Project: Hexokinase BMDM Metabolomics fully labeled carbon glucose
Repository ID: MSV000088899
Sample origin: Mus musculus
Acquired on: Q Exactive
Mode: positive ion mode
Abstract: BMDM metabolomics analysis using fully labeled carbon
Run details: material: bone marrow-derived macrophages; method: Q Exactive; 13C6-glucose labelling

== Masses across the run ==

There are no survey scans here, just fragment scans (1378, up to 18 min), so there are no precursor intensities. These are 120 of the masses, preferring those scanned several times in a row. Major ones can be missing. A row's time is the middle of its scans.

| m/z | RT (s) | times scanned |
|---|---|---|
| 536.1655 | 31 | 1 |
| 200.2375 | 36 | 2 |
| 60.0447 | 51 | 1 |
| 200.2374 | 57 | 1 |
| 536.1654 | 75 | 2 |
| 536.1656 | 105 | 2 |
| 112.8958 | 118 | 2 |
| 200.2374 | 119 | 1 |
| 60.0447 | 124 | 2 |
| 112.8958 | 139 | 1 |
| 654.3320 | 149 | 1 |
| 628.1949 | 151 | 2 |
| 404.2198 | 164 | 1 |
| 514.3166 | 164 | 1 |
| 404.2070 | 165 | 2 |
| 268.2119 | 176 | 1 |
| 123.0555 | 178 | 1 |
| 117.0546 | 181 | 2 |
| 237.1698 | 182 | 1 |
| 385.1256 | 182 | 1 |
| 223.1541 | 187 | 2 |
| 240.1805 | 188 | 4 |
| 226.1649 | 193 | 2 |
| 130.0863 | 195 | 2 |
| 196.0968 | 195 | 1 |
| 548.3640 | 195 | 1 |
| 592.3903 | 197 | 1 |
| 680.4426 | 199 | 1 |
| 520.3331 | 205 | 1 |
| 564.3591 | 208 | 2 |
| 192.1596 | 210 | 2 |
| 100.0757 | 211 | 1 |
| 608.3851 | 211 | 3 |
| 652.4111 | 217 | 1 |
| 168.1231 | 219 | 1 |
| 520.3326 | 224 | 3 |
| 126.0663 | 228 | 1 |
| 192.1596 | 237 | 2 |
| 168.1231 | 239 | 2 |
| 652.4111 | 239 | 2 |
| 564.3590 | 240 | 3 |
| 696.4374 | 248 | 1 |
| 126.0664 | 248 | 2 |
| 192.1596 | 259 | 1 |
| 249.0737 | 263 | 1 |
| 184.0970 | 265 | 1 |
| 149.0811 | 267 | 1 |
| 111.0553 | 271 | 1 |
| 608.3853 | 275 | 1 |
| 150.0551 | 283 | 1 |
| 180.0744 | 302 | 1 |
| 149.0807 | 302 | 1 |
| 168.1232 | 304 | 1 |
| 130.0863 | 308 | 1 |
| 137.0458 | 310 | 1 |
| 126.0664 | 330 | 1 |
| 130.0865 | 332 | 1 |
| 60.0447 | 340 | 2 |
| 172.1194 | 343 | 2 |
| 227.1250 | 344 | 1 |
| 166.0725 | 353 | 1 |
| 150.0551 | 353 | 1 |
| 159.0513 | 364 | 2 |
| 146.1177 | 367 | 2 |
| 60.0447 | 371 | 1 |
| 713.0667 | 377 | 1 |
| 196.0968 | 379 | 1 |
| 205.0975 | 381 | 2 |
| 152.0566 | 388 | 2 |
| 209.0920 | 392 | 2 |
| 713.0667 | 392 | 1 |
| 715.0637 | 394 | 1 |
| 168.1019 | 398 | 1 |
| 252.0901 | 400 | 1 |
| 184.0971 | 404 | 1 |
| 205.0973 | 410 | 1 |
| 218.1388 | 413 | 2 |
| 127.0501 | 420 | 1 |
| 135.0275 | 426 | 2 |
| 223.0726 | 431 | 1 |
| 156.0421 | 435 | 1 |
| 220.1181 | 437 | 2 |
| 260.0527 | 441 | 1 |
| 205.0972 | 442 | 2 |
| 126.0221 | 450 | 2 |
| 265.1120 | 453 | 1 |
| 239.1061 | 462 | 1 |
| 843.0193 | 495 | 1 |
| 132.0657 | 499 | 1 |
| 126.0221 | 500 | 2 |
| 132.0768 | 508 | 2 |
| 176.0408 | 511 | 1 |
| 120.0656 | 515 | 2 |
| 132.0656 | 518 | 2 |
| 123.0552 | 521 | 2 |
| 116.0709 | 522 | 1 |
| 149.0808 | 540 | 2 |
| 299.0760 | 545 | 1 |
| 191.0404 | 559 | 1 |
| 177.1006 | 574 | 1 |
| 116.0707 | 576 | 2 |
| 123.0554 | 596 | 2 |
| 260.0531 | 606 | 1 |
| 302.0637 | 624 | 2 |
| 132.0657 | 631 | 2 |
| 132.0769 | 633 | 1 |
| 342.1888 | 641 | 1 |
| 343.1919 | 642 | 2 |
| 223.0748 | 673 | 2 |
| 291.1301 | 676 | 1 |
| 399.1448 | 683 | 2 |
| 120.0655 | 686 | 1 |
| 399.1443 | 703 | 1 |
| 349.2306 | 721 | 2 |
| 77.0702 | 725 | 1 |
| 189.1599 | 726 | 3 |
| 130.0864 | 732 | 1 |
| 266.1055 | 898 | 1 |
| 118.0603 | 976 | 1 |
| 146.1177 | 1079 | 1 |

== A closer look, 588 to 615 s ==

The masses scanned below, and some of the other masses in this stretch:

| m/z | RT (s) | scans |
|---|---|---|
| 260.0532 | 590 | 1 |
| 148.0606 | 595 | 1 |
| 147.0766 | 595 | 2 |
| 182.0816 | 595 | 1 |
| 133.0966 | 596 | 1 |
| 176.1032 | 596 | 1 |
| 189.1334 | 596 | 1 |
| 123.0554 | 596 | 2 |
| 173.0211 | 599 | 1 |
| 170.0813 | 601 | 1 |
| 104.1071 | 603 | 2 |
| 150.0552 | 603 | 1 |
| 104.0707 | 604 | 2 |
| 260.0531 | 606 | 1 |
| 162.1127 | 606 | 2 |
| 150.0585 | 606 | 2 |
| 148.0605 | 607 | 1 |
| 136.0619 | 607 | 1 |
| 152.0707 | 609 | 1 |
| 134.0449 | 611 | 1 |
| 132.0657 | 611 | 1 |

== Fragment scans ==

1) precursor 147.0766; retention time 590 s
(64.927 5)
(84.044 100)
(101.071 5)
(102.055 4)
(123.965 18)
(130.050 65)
Level 2: Glutamine | C5H10N2O3 | [M+H]+ | N=C(O)CCC(N)C(=O)O No standard was run, so an isomer is possible.
Peak assignments:
- 130.050 = C5H8NO3+ loss of NH3
- 102.055 = C4H8NO2+ loss of CH3NO
- 101.071 = C4H9N2O+ loss of CH2O2
- 84.044 = C4H6NO+ loss of CH5NO2

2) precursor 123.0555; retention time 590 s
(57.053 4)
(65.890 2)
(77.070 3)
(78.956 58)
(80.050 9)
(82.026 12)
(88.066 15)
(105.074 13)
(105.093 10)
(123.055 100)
Composition C6H7N2O+; not identified further.

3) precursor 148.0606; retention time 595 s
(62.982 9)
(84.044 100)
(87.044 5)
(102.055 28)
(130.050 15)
Putatively glutamic acid (C5H9NO4, [M+H]+): NC(CCC(=O)O)C(=O)O.
Peak assignments:
- 130.050 = C5H8NO3+ loss of H2O
- 102.055 = C4H8NO2+ loss of CH2O2
- 84.044 = C4H6NO+ loss of CH2O2 + H2O

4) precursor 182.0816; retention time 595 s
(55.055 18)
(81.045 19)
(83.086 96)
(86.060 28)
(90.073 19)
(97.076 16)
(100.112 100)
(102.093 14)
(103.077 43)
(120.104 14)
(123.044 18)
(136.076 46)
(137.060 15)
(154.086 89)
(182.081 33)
Composition C9H12NO3+; not identified further.
Peak assignments:
- 182.081 = precursor
- 154.086 = C8H12NO2+ loss of CO
- 137.060 = C8H9O2+ loss of CH3NO
- 136.076 = C8H10NO+ loss of CH2O2
- 123.044 = C7H7O2+ loss of C2H5NO
- 86.060 = C4H8NO+ loss of C5H4O2
- 83.086 = C6H11+ loss of C3HNO3
- 55.055 = C4H7+ loss of C5H5NO3
Ranked candidates for C9H11NO3 [M+H]+:
- Tyrosine, NC(Cc1ccc(O)cc1)C(=O)O 0.15
- CC12C(=O)N=C(O)C1C1CCC2O1 0.05
- not listed 0.80

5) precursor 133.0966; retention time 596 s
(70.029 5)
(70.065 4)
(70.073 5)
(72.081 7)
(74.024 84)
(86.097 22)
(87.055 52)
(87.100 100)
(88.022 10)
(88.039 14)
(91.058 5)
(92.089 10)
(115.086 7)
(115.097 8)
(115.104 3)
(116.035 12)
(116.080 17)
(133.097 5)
Likely formula C5H12N2O2 ([M+H]+, ion C5H13N2O2+).

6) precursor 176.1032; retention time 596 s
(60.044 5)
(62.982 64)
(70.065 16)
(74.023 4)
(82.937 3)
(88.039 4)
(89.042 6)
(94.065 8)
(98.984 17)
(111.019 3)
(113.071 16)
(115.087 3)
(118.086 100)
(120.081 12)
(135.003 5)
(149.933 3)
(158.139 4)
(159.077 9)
Likely formula C6H13N3O3 ([M+H]+, ion C6H14N3O3+).
Peak assignments:
- 159.077 = C6H11N2O3+ loss of NH3
- 118.086 = C5H12NO2+ loss of CH2N2O
- 113.071 = C5H9N2O+ loss of CH5NO2
- 88.039 = C3H6NO2+ loss of C3H8N2O
- 74.023 = C2H4NO2+ loss of C4H10N2O
- 70.065 = C4H8N+ loss of C2H6N2O3
- 60.044 = C2H6NO+ loss of C4H8N2O2
Ranked candidates for C6H13N3O3 [M+H]+:
- Citrulline, NC(=O)NCCCC(N)C(=O)O 0.14
- not listed 0.86

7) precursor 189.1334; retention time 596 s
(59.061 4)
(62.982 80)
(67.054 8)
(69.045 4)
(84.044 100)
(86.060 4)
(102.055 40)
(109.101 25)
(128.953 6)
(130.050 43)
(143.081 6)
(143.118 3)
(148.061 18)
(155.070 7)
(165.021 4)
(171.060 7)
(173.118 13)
Small ions: 102.055 C4H8NO2+, 84.044 C4H6NO+.

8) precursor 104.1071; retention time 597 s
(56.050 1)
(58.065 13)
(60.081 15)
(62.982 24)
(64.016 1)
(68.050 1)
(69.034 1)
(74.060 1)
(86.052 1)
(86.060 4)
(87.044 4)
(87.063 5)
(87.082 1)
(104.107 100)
Composition C5H14NO+; not identified further.

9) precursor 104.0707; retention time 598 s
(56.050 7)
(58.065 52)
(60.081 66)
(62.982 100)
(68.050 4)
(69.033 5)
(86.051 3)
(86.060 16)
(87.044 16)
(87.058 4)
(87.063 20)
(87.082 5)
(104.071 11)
Likely formula C4H9NO2 ([M+H]+, ion C4H10NO2+).
Peak assignments:
- 104.071 = precursor
- 87.044 = C4H7O2+ loss of NH3
- 86.060 = C4H8NO+ loss of H2O
- 69.033 = C4H5O+ loss of H2O + NH3
- 68.050 = C4H6N+ loss of 2 H2O
- 60.081 = C3H10N+ loss of CO2
- 58.065 = C3H8N+ loss of CH2O2
- 56.050 = C3H6N+ loss of CH4O2
Ranked candidates for C4H9NO2 [M+H]+:
- gamma-Aminobutyric acid, NCCCC(=O)O 0.27
- 2-aminobutyric acid, CCC(N)C(=O)O 0.03
- not listed 0.70

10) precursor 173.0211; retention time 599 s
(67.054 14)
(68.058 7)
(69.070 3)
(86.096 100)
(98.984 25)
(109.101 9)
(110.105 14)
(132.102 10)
No confident match or formula.

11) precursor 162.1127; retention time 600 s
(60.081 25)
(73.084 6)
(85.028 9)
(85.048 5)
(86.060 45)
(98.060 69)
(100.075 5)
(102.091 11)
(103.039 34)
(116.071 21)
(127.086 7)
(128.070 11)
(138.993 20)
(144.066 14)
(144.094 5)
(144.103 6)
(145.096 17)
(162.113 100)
Composition C7H16NO3+; not identified further.
Peak assignments:
- 162.113 = precursor
- 128.070 = C6H10NO2+
- 116.071 = C5H10NO2+ loss of C2H6O
- 103.039 = C4H7O3+ loss of C3H9N
- 102.091 = C5H12NO+ loss of C2H4O2
- 100.075 = C5H10NO+ loss of C2H6O2
- 98.060 = C5H8NO+
- 86.060 = C4H8NO+ loss of C3H8O2
- 85.028 = C4H5O2+
- 60.081 = C3H10N+ loss of C4H6O3

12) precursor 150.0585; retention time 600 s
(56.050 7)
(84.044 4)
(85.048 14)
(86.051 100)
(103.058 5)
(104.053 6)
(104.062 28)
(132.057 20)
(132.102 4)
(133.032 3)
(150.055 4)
Tentative composition C5H12NO2S+. Much of the strong signal is not assigned to this ion.

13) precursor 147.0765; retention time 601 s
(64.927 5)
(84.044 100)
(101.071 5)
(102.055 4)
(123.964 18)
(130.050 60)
[M+H]+ of Glutamine (C5H10N2O3); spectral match. C(CC(N)C(=O)O)C(=N)O No standard was run, so an isomer is possible.
Peak assignments:
- 130.050 = C5H8NO3+ loss of NH3
- 102.055 = C4H8NO2+ loss of CH3NO
- 101.071 = C4H9N2O+ loss of CH2O2
- 84.044 = C4H6NO+ loss of CH5NO2

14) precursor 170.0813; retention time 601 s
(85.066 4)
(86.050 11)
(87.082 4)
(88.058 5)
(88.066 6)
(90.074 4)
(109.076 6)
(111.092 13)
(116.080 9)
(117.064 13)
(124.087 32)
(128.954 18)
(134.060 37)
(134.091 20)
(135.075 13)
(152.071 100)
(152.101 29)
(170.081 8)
Likely formula C8H11NO3 ([M+H]+, ion C8H12NO3+).

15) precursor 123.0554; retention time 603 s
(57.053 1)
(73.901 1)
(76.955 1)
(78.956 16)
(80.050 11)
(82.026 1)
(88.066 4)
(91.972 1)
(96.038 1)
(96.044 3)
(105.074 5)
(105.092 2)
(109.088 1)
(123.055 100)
Composition C6H7N2O+; not identified further.

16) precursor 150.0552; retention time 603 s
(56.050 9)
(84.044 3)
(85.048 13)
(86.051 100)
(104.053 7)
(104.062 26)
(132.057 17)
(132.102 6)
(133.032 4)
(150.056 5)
Tentative composition C8H8NO2+. Much of the strong signal is not assigned to this ion.

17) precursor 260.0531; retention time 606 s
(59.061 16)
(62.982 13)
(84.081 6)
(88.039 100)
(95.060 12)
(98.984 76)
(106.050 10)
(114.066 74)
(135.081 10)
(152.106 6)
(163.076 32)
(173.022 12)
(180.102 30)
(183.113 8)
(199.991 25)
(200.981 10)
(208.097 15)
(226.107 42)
[M+H]+ of C6H14NO8P, probably glycero-3-phosphoserine, NC(COP(=O)(O)OCC(O)CO)C(=O)O.

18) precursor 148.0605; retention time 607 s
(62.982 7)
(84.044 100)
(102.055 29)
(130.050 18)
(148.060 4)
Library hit: glutamic acid; C5H9NO4; [M+H]+; NC(CCC(=O)O)C(=O)O. Stereochemistry is not determined.
Peak assignments:
- 148.060 = precursor
- 130.050 = C5H8NO3+ loss of H2O
- 102.055 = C4H8NO2+ loss of CH2O2
- 84.044 = C4H6NO+ loss of CH2O2 + H2O

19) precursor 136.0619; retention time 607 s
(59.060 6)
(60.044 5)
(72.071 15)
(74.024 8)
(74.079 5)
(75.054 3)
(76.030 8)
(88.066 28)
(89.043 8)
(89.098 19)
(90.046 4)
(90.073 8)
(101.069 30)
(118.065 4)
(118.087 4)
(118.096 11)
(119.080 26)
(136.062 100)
Tentative composition C5H6N5+.

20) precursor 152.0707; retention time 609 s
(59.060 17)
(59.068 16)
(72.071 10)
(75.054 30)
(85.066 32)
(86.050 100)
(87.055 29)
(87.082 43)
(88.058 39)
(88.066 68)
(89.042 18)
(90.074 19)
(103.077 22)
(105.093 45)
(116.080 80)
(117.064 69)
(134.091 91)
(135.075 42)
Tentative composition C8H10NO2+. Much of the strong signal is not assigned to this ion.

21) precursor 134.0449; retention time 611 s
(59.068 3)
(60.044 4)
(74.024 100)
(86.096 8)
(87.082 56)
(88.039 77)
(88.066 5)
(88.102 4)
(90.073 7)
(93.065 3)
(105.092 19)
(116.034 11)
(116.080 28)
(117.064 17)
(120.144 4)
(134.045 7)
[M+H]+ of C4H7NO4, probably Aspartic acid, NC(CC(=O)O)C(=O)O. Class: Carboxylic acids and derivatives.
Peak assignments:
- 134.045 = precursor
- 116.034 = C4H6NO3+ loss of H2O
- 88.039 = C3H6NO2+ loss of CH2O2
- 74.024 = C2H4NO2+ loss of C2H4O2
Ranked candidates for C4H7NO4 [M+H]+:
- Aspartic acid, NC(CC(=O)O)C(=O)O 0.88
- not listed 0.12

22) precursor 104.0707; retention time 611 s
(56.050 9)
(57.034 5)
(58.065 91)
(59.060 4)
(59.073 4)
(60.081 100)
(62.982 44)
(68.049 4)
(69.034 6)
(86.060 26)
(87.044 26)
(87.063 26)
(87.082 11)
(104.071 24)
Likely formula C4H9NO2 ([M+H]+, ion C4H10NO2+).
Peak assignments:
- 104.071 = precursor
- 87.044 = C4H7O2+ loss of NH3
- 86.060 = C4H8NO+ loss of H2O
- 69.034 = C4H5O+ loss of H2O + NH3
- 60.081 = C3H10N+ loss of CO2
- 58.065 = C3H8N+ loss of CH2O2
- 57.034 = C3H5O+ loss of CH5NO
- 56.050 = C3H6N+ loss of CH4O2

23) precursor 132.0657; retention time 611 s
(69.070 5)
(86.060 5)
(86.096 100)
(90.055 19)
Composition C5H10NO3+; not identified further. Much of the strong signal is not assigned to this ion.

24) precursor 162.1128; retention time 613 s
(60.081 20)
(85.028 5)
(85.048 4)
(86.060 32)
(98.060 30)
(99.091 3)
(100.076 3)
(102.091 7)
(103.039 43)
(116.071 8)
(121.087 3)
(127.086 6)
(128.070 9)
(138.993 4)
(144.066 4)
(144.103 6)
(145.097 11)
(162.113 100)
Composition C7H16NO3+; not identified further.
Peak assignments:
- 162.113 = precursor
- 128.070 = C6H10NO2+
- 116.071 = C5H10NO2+ loss of C2H6O
- 103.039 = C4H7O3+ loss of C3H9N
- 102.091 = C5H12NO+ loss of C2H4O2
- 100.076 = C5H10NO+ loss of C2H6O2
- 98.060 = C5H8NO+
- 86.060 = C4H8NO+ loss of C3H8O2
- 85.028 = C4H5O2+
- 60.081 = C3H10N+ loss of C4H6O3

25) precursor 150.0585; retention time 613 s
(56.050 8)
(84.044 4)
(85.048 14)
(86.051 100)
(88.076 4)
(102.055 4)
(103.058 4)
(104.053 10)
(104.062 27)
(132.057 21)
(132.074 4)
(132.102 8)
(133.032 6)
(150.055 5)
Tentative composition C5H12NO2S+. Much of the strong signal is not assigned to this ion.

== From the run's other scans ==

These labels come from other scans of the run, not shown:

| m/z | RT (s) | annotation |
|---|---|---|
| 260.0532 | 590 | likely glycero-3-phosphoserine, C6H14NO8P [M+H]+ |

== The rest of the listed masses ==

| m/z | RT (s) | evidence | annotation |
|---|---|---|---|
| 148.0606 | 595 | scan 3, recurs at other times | putatively glutamic acid, C5H9NO4 [M+H]+ (perhaps background, or a peak's tail) |
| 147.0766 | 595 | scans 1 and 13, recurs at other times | putatively Glutamine, C5H10N2O3 [M+H]+ (perhaps background, or a peak's tail) |
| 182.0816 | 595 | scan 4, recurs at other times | C9H12NO3+ (perhaps background, or a peak's tail) |
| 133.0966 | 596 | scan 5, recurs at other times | probably C5H12N2O2 [M+H]+ (perhaps background, or a peak's tail) |
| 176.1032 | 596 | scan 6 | probably C6H13N3O3 [M+H]+ |
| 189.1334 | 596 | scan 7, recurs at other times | unknown (perhaps background, or a peak's tail) |
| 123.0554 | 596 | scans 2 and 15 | probably C6H7N2O+ |
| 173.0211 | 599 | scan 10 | unknown |
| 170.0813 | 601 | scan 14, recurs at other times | probably C8H11NO3 [M+H]+ (perhaps background, or a peak's tail) |
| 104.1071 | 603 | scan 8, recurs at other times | probably C5H14NO+ (perhaps background, or a peak's tail) |
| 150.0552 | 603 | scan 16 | tentatively C8H8NO2+ (the spectrum may be mixed) |
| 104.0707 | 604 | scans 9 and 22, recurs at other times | probably C4H9NO2 [M+H]+ (perhaps background, or a peak's tail) |
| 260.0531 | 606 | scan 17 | likely glycero-3-phosphoserine, C6H14NO8P [M+H]+ |
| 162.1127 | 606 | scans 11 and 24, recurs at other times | C7H16NO3+ (perhaps background, or a peak's tail) |
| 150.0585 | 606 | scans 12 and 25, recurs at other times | tentatively C5H12NO2S+ (the spectrum may be mixed) (perhaps background, or a peak's tail) |
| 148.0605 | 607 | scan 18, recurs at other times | putatively glutamic acid, C5H9NO4 [M+H]+ (perhaps background, or a peak's tail) |
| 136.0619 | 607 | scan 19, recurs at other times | tentatively C5H6N5+ (perhaps background, or a peak's tail) |
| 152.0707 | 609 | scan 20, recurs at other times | tentatively C8H10NO2+ (the spectrum may be mixed) (perhaps background, or a peak's tail) |
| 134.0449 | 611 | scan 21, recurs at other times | likely Aspartic acid, C4H7NO4 [M+H]+ (perhaps background, or a peak's tail) |
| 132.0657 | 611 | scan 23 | probably C5H10NO3+ (the spectrum may be mixed) |